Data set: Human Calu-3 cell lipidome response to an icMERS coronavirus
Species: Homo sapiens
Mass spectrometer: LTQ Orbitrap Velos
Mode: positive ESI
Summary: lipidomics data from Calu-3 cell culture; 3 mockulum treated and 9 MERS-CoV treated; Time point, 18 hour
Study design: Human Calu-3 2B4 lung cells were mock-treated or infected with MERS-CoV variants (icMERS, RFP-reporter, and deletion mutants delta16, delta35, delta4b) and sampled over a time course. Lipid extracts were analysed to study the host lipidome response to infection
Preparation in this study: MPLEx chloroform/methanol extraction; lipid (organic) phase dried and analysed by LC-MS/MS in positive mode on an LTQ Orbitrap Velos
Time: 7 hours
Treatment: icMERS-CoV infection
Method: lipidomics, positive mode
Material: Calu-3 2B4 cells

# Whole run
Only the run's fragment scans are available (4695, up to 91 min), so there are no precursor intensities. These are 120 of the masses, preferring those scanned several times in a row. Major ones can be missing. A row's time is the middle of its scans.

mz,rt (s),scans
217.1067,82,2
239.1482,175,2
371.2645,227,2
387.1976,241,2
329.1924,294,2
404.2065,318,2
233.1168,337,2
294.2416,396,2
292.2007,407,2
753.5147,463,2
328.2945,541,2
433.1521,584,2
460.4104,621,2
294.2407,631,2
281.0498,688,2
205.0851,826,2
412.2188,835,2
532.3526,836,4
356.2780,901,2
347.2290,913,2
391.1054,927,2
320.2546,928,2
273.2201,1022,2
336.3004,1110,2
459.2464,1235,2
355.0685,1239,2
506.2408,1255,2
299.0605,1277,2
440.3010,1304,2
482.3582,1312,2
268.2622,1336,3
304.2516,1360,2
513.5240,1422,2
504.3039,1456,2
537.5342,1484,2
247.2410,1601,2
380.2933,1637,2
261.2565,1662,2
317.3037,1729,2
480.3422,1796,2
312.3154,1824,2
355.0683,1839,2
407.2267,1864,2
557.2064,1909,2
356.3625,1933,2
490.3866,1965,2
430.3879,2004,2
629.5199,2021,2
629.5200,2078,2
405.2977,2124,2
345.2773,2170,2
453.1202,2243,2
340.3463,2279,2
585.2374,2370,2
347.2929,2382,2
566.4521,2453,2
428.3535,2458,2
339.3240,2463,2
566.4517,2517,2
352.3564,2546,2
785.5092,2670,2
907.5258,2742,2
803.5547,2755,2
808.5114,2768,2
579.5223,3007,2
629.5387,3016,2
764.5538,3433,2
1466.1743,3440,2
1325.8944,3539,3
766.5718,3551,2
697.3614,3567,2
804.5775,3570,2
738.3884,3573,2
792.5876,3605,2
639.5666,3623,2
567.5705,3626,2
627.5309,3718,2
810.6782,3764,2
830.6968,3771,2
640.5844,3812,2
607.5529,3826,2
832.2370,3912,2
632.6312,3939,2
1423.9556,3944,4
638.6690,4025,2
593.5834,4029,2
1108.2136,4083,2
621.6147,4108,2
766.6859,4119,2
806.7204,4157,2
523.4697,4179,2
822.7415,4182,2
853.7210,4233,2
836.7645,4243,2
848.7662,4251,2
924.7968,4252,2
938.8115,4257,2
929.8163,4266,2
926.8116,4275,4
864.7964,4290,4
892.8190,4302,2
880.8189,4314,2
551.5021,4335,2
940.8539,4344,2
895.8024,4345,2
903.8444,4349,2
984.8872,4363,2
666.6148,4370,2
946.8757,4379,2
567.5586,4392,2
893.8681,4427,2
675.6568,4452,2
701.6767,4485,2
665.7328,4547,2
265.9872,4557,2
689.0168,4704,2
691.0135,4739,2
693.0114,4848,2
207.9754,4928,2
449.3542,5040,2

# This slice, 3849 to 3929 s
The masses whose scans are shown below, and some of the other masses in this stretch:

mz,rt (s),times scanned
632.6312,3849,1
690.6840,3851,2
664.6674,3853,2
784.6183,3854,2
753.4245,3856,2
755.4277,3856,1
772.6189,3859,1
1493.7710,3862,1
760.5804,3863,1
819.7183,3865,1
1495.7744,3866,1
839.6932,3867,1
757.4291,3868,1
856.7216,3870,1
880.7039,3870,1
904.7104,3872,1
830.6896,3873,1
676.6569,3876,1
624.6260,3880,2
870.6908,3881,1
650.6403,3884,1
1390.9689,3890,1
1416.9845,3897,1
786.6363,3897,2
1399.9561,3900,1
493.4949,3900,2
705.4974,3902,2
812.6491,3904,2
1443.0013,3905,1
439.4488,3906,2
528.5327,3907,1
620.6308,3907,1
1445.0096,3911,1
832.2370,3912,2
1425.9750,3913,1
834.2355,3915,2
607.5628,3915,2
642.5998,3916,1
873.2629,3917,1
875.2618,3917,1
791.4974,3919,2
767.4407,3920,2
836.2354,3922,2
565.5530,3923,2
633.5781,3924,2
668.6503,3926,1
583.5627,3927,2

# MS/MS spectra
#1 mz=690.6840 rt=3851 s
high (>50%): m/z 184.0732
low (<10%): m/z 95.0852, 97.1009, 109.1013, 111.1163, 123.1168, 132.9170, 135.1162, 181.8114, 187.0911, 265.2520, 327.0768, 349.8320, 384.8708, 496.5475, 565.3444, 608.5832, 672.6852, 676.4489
By mass alone: 123.1168 C9H15+, 109.1013 C8H13+, 97.1009 C7H13+, 95.0852 C7H11+.

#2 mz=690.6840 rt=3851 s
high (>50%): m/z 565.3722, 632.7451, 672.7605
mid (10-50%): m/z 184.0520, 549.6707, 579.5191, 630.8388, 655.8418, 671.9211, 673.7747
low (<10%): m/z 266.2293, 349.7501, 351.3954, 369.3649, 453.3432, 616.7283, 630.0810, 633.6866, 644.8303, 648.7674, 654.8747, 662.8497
Reads as inorganic or metal-containing ion.

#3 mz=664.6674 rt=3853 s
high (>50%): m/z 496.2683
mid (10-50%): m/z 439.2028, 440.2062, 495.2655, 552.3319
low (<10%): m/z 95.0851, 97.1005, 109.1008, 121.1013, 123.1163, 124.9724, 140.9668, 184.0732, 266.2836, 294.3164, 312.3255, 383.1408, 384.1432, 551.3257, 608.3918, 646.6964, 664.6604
Reads as inorganic or metal-containing ion. This scan alone may not settle the call.

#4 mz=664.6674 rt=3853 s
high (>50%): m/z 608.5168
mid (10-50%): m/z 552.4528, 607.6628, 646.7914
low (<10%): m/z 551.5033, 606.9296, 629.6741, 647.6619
Reads as inorganic or metal-containing ion. This scan alone may not settle the call.

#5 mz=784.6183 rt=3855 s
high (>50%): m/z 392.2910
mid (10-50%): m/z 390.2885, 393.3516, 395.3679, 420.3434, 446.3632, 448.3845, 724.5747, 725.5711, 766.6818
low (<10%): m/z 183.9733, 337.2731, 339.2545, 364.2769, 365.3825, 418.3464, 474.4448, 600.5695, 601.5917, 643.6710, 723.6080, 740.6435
Probably PE 40:1, C45H88NO8P, as [M+H-H2O]+.
Peaks: 725.5711 C42H80NO6P+• | 724.5747 C43H81O6P+• | 601.5917 C41H77O2+ | 600.5695 C40H74NO2+ | 446.3632 C28H48NO3+ | 418.3464 C30H44N+ | 395.3679 C29H47+ | 393.3516 C29H45+ | 392.2910 C20H43NO4P+ | 337.2731 C21H37O3+

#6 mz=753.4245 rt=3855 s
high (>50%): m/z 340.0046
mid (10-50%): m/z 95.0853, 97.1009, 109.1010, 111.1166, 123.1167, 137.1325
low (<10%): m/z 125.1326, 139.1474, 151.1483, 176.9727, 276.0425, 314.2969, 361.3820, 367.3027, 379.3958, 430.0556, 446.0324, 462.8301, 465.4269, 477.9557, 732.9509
By mass alone: 151.1483 C11H19+, 137.1325 C10H17+, 125.1326 C9H17+, 123.1167 C9H15+, 111.1166 C8H15+, 109.1010 C8H13+, 97.1009 C7H13+, 95.0853 C7H11+.

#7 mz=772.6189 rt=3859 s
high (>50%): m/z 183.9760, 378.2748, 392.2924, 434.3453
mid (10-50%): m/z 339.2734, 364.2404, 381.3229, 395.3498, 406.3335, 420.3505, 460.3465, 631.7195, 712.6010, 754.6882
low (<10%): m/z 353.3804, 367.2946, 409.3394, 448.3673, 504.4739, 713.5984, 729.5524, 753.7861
Best ion formula, uncertain: C44H87NO7P+.
Peaks: 712.6010 C42H83NO5P+ (C2H4O2 lost) | 392.2924 C20H43NO4P+ | 378.2748 C23H38O4+•

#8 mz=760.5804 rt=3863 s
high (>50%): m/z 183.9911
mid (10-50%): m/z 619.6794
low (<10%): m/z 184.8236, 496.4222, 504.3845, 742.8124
Best ion formula, uncertain: C42H83NO8P+.
Peaks: 183.9911 C7H5O4P+•

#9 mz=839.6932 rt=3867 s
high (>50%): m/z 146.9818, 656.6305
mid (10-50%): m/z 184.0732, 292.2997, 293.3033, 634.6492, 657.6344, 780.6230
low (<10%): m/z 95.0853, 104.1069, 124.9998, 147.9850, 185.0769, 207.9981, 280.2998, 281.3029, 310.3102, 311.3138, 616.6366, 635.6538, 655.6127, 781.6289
Ion C47H97N2NaO6P+, likely [M+Na]+ of C47H97N2O6P; structure open. Likely class: Sphingolipids.
Peaks: 780.6230 C44H88NNaO6P+ (C3H9N lost) | 656.6305 C42H83NNaO2+ | 634.6492 C42H84NO2+ | 292.2997 C20H38N+ | 280.2998 C19H38N+ | 146.9818 C2H5NaO4P+

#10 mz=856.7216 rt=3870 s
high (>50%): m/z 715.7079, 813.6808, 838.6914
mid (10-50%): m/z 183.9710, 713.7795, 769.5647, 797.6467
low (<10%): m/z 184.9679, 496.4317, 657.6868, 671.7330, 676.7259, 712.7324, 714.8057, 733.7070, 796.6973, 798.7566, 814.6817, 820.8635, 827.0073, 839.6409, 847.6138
Best ion formula, uncertain: C50H98NO9+. This scan alone may not settle the call.
Peaks: 838.6914 C50H94O9+• | 813.6808 C48H93O9+ (C2H5N lost) | 797.6467 C47H89O9+ (C3H9N lost) | 733.7070 C48H93O4+

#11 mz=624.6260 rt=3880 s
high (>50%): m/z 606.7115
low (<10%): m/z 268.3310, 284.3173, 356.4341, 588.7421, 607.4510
Composition C40H82NO3+; not identified further. This scan alone may not settle the call. Some main peaks are unassigned, so the spectrum may be mixed.

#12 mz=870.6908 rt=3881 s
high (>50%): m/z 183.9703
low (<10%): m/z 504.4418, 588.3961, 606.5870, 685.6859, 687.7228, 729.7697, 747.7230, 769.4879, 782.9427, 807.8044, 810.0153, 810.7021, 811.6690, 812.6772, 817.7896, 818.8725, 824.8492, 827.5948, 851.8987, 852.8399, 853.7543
Best ion formula, uncertain: C50H97NO8P+. Some main peaks are unassigned, so the spectrum may be mixed.

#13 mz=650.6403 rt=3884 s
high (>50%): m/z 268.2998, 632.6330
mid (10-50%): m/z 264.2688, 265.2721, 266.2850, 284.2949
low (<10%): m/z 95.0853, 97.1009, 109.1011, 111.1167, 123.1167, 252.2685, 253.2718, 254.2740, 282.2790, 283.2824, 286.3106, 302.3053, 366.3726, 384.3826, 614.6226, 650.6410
[M+H]+ of Cer 42:1;O2, C42H83NO3.
Peaks: 650.6410 C42H84NO3+ (precursor) | 632.6330 C42H82NO2+ (H2O lost) | 614.6226 C42H80NO+ (2 H2O lost) | 302.3053 C18H40NO2+ | 284.2949 C18H38NO+ | 282.2790 C18H36NO+ | 268.2998 C18H38N+ | 266.2850 C18H36N+ | 264.2688 C18H34N+ | 252.2685 C17H34N+ | 97.1009 C7H13+ | 95.0853 C7H11+

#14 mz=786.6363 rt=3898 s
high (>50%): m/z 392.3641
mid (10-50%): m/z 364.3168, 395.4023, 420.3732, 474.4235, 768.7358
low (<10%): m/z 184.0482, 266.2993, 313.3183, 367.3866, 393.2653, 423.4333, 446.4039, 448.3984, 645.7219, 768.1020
Tentatively the lipid PE O-40:2 (C45H88NO7P, [M+H]+). This scan alone may not settle the call.

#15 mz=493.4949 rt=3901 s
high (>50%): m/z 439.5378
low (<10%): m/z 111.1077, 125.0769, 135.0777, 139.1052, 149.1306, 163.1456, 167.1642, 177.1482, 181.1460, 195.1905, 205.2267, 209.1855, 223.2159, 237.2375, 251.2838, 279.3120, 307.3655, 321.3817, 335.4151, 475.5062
Best ion formula, uncertain: C33H65O2+. This scan alone may not settle the call. Some main peaks are unassigned, so the spectrum may be mixed.

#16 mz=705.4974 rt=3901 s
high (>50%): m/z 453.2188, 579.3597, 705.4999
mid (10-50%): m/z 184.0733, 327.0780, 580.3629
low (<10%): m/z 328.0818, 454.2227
Best ion formula, uncertain: C45H70O4P+. This scan alone may not settle the call.
Chance of each structure for C45H69O4P [M+H]+: tris(4-nonylphenyl) phosphate, CCCCCCCCCc1ccc(OP(=O)(Oc2ccc(CCCCCCCCC)cc2)Oc2ccc(CCCCCCCCC)cc2)cc1, p=5% | tris(2-nonylphenyl) phosphate, CCCCCCCCCc1ccccc1OP(=O)(Oc1ccccc1CCCCCCCCC)Oc1ccccc1CCCCCCCCC, p=5% | something else, p=90%
Peaks: 705.4999 C45H70O4P+ (precursor) | 579.3597 C36H52O4P+ | 453.2188 C27H34O4P+ | 327.0780 C18H16O4P+

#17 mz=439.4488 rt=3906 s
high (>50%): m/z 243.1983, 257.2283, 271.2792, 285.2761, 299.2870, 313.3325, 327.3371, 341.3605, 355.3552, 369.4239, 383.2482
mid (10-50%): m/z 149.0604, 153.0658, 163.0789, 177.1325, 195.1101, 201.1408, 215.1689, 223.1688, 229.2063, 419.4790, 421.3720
Composition C29H59O2+; not identified further. This scan alone may not settle the call. Some main peaks are unassigned, so the spectrum may be mixed.

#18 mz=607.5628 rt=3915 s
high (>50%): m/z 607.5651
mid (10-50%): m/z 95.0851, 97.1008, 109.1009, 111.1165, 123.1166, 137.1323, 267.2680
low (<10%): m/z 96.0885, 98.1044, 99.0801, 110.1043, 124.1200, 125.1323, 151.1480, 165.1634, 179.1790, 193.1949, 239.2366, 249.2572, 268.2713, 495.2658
Composition C39H75O4+; not identified further. Likely class: Glycerolipids.
Peaks: 607.5651 C39H75O4+ (precursor) | 267.2680 C18H35O+ | 249.2572 C18H33+ | 165.1634 C12H21+ | 151.1480 C11H19+ | 137.1323 C10H17+ | 125.1323 C9H17+ | 123.1166 C9H15+ | 111.1165 C8H15+ | 109.1009 C8H13+ | 97.1008 C7H13+ | 95.0851 C7H11+

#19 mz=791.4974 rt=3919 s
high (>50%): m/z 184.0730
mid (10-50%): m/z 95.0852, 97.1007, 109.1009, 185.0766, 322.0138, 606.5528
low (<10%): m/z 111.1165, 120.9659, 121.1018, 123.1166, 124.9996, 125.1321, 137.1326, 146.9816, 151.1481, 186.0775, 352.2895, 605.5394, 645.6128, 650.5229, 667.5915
By mass alone: 123.1166 C9H15+, 111.1165 C8H15+, 109.1009 C8H13+, 97.1007 C7H13+, 95.0852 C7H11+.

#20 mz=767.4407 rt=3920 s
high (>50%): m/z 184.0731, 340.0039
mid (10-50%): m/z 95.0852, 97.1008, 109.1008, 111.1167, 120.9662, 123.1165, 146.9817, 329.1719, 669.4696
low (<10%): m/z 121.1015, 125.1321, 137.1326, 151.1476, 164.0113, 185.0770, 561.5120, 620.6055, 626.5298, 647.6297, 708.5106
By mass alone: 137.1326 C10H17+, 123.1165 C9H15+, 111.1167 C8H15+, 109.1008 C8H13+, 97.1008 C7H13+, 95.0852 C7H11+.

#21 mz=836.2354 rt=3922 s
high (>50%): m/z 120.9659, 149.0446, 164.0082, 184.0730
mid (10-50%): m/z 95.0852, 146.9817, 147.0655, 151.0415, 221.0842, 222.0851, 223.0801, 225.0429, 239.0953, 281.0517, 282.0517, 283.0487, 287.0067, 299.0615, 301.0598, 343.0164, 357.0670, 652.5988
By mass alone: 95.0852 C7H11+.

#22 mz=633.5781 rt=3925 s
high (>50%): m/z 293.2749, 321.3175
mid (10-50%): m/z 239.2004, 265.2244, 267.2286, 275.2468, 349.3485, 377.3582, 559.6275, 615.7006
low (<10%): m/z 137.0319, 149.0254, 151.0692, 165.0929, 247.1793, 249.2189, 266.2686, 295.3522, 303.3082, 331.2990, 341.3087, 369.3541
Best ion formula, uncertain: C41H77O4+. This scan alone may not settle the call.

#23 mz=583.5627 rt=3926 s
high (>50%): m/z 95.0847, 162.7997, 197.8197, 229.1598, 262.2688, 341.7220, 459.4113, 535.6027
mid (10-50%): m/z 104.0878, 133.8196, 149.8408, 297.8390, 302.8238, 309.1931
Best ion formula, uncertain: C37H75O4+. This scan alone may not settle the call.

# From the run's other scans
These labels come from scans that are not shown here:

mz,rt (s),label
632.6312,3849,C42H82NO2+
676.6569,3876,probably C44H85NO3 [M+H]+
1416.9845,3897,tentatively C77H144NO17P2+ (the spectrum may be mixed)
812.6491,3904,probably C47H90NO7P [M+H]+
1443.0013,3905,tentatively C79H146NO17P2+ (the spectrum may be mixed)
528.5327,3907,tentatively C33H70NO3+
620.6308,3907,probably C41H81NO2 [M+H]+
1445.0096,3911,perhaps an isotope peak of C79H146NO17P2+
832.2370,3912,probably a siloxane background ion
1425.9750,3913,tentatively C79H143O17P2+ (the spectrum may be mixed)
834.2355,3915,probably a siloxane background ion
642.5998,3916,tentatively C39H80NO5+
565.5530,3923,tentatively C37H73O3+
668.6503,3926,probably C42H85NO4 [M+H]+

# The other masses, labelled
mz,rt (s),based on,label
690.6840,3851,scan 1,unknown
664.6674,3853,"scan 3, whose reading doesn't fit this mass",unknown
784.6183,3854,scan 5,"likely PE 40:1, C45H88NO8P [M+H-H2O]+"
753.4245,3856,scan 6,unknown
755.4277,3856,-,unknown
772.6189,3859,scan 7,tentatively C44H87NO7P+
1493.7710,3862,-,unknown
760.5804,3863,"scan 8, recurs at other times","tentatively C42H83NO8P+ (perhaps background, or a peak's tail)"
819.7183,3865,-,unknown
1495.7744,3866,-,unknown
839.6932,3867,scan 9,probably C47H97N2O6P [M+Na]+
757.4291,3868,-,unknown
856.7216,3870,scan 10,tentatively C50H98NO9+
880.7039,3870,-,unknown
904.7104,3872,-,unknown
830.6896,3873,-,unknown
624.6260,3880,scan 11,probably C40H82NO3+ (the spectrum may be mixed)
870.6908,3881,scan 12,tentatively C50H97NO8P+ (the spectrum may be mixed)
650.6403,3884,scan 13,"Cer 42:1;O2, C42H83NO3 [M+H]+"
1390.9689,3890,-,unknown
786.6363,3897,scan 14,"tentatively PE O-40:2, C45H88NO7P [M+H]+"
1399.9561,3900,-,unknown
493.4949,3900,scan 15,tentatively C33H65O2+ (the spectrum may be mixed)
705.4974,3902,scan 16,tentatively C45H70O4P+
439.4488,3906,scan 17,probably C29H59O2+ (the spectrum may be mixed)
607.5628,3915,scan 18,C39H75O4+
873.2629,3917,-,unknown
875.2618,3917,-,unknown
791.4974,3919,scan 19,unknown
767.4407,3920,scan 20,unknown
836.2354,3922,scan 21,unknown
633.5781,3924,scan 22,tentatively C41H77O4+
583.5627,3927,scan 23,tentatively C37H75O4+